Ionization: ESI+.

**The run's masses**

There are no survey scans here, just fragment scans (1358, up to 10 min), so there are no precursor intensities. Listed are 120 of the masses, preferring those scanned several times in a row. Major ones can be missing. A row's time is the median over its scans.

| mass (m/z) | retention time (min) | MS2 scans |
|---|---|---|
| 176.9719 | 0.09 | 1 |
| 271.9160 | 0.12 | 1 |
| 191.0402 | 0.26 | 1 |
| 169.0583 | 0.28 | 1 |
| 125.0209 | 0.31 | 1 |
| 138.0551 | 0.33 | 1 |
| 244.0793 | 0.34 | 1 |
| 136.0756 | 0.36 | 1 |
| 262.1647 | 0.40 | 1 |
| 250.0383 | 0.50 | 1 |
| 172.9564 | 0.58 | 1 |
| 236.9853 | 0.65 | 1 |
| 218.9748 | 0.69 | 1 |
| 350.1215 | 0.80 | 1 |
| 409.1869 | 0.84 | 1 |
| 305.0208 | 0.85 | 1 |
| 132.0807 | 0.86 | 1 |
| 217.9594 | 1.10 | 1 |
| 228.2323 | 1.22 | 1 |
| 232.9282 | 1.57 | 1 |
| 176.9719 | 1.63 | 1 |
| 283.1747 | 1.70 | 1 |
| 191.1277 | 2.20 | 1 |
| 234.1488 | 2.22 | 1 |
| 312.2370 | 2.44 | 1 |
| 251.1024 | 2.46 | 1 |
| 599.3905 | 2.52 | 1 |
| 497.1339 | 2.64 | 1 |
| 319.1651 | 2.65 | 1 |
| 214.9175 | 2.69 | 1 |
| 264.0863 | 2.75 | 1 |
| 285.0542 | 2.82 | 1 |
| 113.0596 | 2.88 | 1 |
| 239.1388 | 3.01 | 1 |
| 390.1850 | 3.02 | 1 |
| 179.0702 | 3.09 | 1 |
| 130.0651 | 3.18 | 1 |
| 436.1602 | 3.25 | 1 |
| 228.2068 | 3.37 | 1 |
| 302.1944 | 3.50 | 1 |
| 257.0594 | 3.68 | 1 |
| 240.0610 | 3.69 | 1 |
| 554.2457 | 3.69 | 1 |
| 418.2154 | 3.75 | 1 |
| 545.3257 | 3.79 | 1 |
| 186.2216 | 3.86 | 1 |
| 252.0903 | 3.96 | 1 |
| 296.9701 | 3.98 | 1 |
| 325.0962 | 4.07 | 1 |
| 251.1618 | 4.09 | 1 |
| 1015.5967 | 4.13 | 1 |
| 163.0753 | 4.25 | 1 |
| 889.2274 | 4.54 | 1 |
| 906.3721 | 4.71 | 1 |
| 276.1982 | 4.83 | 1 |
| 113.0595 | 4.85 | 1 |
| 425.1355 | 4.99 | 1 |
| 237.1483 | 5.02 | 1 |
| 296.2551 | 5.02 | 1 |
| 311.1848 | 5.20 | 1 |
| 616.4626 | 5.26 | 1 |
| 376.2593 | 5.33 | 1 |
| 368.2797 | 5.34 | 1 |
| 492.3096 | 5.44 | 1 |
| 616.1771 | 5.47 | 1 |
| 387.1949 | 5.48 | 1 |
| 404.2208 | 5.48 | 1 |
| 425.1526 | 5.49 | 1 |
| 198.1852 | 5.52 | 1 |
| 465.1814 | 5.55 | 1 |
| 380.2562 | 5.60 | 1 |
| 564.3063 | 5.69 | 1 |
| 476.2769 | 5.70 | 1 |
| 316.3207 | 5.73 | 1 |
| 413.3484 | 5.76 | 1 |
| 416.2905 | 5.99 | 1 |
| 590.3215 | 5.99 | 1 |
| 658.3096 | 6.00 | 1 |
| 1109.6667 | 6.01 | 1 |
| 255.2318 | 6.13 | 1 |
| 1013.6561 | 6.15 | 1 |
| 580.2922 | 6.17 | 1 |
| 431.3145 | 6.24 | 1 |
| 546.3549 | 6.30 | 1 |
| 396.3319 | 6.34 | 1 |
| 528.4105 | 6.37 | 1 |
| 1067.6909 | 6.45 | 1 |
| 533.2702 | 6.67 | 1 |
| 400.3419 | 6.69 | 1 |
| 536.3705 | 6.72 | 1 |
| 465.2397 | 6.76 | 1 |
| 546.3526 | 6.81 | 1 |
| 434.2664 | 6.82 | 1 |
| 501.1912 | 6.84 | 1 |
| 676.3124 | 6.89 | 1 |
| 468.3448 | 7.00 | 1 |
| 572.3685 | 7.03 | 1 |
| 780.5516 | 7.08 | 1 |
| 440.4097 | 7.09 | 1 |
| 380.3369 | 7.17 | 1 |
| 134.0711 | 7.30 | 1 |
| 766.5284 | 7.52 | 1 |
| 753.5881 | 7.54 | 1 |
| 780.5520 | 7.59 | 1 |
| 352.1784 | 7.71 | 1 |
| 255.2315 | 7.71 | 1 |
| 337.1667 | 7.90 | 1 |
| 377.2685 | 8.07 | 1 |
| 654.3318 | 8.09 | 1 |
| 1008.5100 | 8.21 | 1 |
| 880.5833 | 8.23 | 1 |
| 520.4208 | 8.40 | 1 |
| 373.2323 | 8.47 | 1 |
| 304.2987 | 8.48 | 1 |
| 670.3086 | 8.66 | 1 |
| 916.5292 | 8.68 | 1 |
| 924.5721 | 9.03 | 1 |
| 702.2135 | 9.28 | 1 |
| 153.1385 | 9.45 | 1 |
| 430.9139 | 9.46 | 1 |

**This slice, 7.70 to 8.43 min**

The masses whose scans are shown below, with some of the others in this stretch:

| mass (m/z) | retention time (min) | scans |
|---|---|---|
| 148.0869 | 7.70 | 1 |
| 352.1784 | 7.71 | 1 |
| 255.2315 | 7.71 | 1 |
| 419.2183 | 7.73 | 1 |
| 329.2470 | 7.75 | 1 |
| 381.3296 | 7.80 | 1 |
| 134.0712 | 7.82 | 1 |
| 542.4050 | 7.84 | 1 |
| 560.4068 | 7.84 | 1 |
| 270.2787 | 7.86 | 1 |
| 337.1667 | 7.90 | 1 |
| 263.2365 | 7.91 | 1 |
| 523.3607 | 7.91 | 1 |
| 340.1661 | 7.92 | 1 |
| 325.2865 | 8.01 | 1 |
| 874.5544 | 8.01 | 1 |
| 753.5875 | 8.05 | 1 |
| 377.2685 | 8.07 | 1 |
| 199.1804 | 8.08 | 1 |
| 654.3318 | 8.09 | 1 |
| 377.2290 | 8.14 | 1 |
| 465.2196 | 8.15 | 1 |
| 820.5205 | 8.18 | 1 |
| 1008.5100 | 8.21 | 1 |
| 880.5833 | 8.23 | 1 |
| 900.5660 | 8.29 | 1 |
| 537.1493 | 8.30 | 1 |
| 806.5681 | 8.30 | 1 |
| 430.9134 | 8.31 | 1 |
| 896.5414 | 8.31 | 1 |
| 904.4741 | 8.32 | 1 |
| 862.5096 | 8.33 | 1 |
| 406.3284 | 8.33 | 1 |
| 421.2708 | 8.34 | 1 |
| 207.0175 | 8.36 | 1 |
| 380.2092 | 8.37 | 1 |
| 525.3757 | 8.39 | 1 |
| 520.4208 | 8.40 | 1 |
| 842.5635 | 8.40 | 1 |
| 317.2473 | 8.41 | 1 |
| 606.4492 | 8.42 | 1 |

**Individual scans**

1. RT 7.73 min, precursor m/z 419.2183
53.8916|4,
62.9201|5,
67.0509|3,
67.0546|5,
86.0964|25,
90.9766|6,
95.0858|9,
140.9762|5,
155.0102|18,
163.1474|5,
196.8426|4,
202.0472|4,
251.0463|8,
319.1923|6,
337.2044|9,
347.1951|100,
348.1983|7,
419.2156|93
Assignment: By mass alone: 95.0858 C7H11+, 86.0964 C5H12N+.

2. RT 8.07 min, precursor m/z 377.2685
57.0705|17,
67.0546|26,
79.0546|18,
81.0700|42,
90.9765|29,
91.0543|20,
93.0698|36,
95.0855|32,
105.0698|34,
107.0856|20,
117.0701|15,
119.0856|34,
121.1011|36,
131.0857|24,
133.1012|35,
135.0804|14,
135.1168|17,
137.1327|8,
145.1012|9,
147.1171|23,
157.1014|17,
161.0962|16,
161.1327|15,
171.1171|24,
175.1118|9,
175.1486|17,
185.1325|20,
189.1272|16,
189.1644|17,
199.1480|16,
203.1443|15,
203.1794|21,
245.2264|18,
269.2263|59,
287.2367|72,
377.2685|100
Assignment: Tentatively the lipid FA 20:4 ester of lactic acid (C23H36O4, [M+H]+). Estimated probability 0.56.
Annotated peaks: 377.2685 precursor; 287.2367 C20H31O+ (loss of C3H6O3); 269.2263 C20H29+; 245.2264 C18H29+; 203.1794 C15H23+; 199.1480 C15H19+; 189.1644 C14H21+; 189.1272 C13H17O+; 185.1325 C14H17+; 175.1486 C13H19+; 175.1118 C12H15O+; 171.1171 C13H15+; 161.1327 C12H17+; 161.0962 C11H13O+; 157.1014 C12H13+; 147.1171 C11H15+; 145.1012 C11H13+; 137.1327 C10H17+; 135.1168 C10H15+; 135.0804 C9H11O+; 133.1012 C10H13+; 131.0857 C10H11+; 121.1011 C9H13+; 119.0856 C9H11+; 117.0701 C9H9+; 107.0856 C8H11+; 105.0698 C8H9+; 95.0855 C7H11+; 93.0698 C7H9+; 91.0543 C7H7+; 81.0700 C6H9+; 79.0546 C6H7+; 67.0546 C5H7+; 57.0705 C4H9+

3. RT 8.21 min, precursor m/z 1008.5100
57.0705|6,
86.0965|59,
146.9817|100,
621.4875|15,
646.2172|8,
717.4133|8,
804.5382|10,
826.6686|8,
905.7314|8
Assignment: By mass alone: 86.0965 C5H12N+, 57.0705 C4H9+.

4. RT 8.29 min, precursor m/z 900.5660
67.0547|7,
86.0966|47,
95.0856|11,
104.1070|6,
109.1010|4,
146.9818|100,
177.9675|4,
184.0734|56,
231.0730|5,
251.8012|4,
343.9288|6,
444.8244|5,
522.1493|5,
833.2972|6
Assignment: By mass alone: 104.1070 C5H14NO+, 95.0856 C7H11+, 86.0966 C5H12N+, 67.0547 C5H7+.

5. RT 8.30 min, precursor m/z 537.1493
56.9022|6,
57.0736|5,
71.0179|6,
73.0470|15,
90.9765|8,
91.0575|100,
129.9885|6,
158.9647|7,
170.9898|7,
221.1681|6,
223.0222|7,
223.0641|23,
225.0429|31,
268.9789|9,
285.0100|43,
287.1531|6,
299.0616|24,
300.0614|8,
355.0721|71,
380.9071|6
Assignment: Likely siloxane background ion. Estimated probability 0.95.

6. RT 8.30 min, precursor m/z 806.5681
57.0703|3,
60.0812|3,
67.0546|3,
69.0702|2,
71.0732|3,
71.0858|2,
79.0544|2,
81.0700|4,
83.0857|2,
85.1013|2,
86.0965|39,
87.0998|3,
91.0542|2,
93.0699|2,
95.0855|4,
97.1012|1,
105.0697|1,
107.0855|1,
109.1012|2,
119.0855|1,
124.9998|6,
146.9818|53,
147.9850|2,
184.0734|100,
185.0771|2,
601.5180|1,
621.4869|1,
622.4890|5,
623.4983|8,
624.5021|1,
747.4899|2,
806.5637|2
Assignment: Ion formula probably C44H82NNaO8P+. Estimated probability 0.60.
Annotated peaks: 806.5637 precursor; 623.4983 C39H68NaO4+; 146.9818 C2H5NaO4P+; 95.0855 C7H11+; 86.0965 C5H12N+

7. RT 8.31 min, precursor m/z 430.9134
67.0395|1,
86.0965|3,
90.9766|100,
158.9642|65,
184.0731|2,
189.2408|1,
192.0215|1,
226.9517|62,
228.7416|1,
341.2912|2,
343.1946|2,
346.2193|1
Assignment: Likely salt cluster ion. Estimated probability 0.84.

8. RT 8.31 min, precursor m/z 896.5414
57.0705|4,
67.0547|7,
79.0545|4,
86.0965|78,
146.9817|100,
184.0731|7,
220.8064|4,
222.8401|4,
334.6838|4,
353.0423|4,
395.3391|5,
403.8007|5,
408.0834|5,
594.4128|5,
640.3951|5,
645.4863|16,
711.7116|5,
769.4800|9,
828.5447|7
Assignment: By mass alone: 86.0965 C5H12N+, 67.0547 C5H7+.

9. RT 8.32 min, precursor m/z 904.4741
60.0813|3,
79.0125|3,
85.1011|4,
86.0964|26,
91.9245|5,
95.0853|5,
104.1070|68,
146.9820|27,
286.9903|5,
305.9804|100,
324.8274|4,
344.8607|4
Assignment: By mass alone: 104.1070 C5H14NO+, 86.0964 C5H12N+.

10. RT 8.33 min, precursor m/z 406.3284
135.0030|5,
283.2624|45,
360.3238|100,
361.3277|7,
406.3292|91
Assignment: Ion formula probably C23H45NNaO3+. Estimated probability 0.64.
Annotated peaks: 406.3292 precursor; 360.3238 C22H43NNaO+ (loss of CH2O2); 283.2624 C18H35O2+

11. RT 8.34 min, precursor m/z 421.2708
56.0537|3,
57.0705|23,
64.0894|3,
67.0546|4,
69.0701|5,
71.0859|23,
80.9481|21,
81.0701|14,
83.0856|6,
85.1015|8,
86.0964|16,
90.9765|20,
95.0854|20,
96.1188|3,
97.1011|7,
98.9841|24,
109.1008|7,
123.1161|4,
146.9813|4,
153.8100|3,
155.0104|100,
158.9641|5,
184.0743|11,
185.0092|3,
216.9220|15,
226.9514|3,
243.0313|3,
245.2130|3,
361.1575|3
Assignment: By mass alone: 109.1008 C8H13+, 97.1011 C7H13+, 95.0854 C7H11+, 86.0964 C5H12N+, 85.1015 C6H13+, 83.0856 C6H11+, 81.0701 C6H9+, 71.0859 C5H11+, 57.0705 C4H9+.

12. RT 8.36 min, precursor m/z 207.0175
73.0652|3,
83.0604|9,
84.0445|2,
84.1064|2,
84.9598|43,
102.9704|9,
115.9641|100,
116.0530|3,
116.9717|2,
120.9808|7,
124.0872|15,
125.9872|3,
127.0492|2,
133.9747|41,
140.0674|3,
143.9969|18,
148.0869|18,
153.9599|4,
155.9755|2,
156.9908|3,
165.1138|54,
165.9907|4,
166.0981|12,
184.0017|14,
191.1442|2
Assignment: Likely inorganic or metal-containing ion. This scan alone may not settle the call. Estimated probability 0.78.

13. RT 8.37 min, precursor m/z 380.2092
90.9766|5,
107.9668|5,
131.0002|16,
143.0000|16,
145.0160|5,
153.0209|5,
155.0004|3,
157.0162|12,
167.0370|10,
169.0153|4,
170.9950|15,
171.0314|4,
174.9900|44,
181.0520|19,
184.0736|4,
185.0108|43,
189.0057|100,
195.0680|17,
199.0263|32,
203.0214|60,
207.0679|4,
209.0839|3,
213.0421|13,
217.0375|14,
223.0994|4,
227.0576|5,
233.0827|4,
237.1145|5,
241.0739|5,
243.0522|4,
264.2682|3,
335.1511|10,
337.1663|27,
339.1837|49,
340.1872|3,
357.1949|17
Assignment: Likely metal adduct ion. Estimated probability 0.87.

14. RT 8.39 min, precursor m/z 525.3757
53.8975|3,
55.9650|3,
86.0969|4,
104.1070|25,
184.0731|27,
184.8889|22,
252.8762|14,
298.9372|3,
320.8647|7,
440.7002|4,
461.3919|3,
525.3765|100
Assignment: By mass alone: 104.1070 C5H14NO+, 86.0969 C5H12N+.

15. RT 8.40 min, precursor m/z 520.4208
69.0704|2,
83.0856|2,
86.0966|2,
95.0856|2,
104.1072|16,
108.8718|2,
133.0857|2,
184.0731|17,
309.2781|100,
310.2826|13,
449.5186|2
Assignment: Likely formula C28H54O7 ([M+NH4]+, ion C28H58NO7+). Some main peaks are unassigned, so the spectrum may be mixed.

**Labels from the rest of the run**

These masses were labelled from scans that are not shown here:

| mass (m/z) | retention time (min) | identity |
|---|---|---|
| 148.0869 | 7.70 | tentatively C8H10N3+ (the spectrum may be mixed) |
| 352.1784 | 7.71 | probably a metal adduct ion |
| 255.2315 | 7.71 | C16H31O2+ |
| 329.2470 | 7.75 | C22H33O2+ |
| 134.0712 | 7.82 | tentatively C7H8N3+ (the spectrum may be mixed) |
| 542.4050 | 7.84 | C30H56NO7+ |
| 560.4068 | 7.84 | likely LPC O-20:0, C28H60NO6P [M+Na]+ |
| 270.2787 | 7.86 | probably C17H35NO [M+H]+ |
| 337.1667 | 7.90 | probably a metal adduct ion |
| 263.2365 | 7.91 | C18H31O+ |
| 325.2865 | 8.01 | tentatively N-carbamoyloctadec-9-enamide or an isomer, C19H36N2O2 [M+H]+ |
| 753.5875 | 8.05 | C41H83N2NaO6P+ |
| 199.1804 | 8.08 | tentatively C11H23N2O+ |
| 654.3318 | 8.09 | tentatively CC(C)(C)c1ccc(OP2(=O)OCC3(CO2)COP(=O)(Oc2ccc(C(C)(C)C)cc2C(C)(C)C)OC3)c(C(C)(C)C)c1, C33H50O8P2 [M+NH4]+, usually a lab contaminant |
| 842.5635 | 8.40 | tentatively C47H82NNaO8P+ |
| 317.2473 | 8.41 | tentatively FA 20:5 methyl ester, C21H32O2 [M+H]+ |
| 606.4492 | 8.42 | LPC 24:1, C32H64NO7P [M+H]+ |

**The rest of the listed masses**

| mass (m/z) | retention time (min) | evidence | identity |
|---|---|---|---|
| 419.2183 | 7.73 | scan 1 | unlabelled |
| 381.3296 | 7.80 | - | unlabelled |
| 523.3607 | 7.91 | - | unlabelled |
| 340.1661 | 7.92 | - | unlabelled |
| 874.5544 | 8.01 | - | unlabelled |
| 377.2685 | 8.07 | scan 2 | tentatively FA 20:4 ester of lactic acid, C23H36O4 [M+H]+ |
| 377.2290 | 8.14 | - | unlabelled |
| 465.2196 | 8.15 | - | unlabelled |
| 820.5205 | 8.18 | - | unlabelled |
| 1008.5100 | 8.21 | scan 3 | unlabelled |
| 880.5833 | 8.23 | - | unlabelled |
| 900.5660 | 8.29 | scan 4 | unlabelled |
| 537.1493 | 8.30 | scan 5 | probably a siloxane background ion |
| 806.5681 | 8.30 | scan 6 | tentatively C44H82NNaO8P+ |
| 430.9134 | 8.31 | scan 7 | probably a salt cluster ion |
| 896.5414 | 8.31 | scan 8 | unlabelled |
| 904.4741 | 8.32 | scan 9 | unlabelled |
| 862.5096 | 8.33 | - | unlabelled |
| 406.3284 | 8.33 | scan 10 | tentatively C23H45NNaO3+ |
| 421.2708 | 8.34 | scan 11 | unlabelled |
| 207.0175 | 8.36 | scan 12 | probably an inorganic or metal-containing ion |
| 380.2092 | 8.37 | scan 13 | probably a metal adduct ion |
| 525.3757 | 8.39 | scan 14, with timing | probably [M+Na]+ of the molecule that gives 520.4208 (C28H54O7) |
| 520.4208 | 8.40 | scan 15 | probably C28H54O7 [M+NH4]+ (the spectrum may be mixed) |

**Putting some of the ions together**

- At 8.40 min, 2 masses probably come from one molecule, C28H54O7: 520.4208 [M+NH4]+ and 525.3757 [M+Na]+.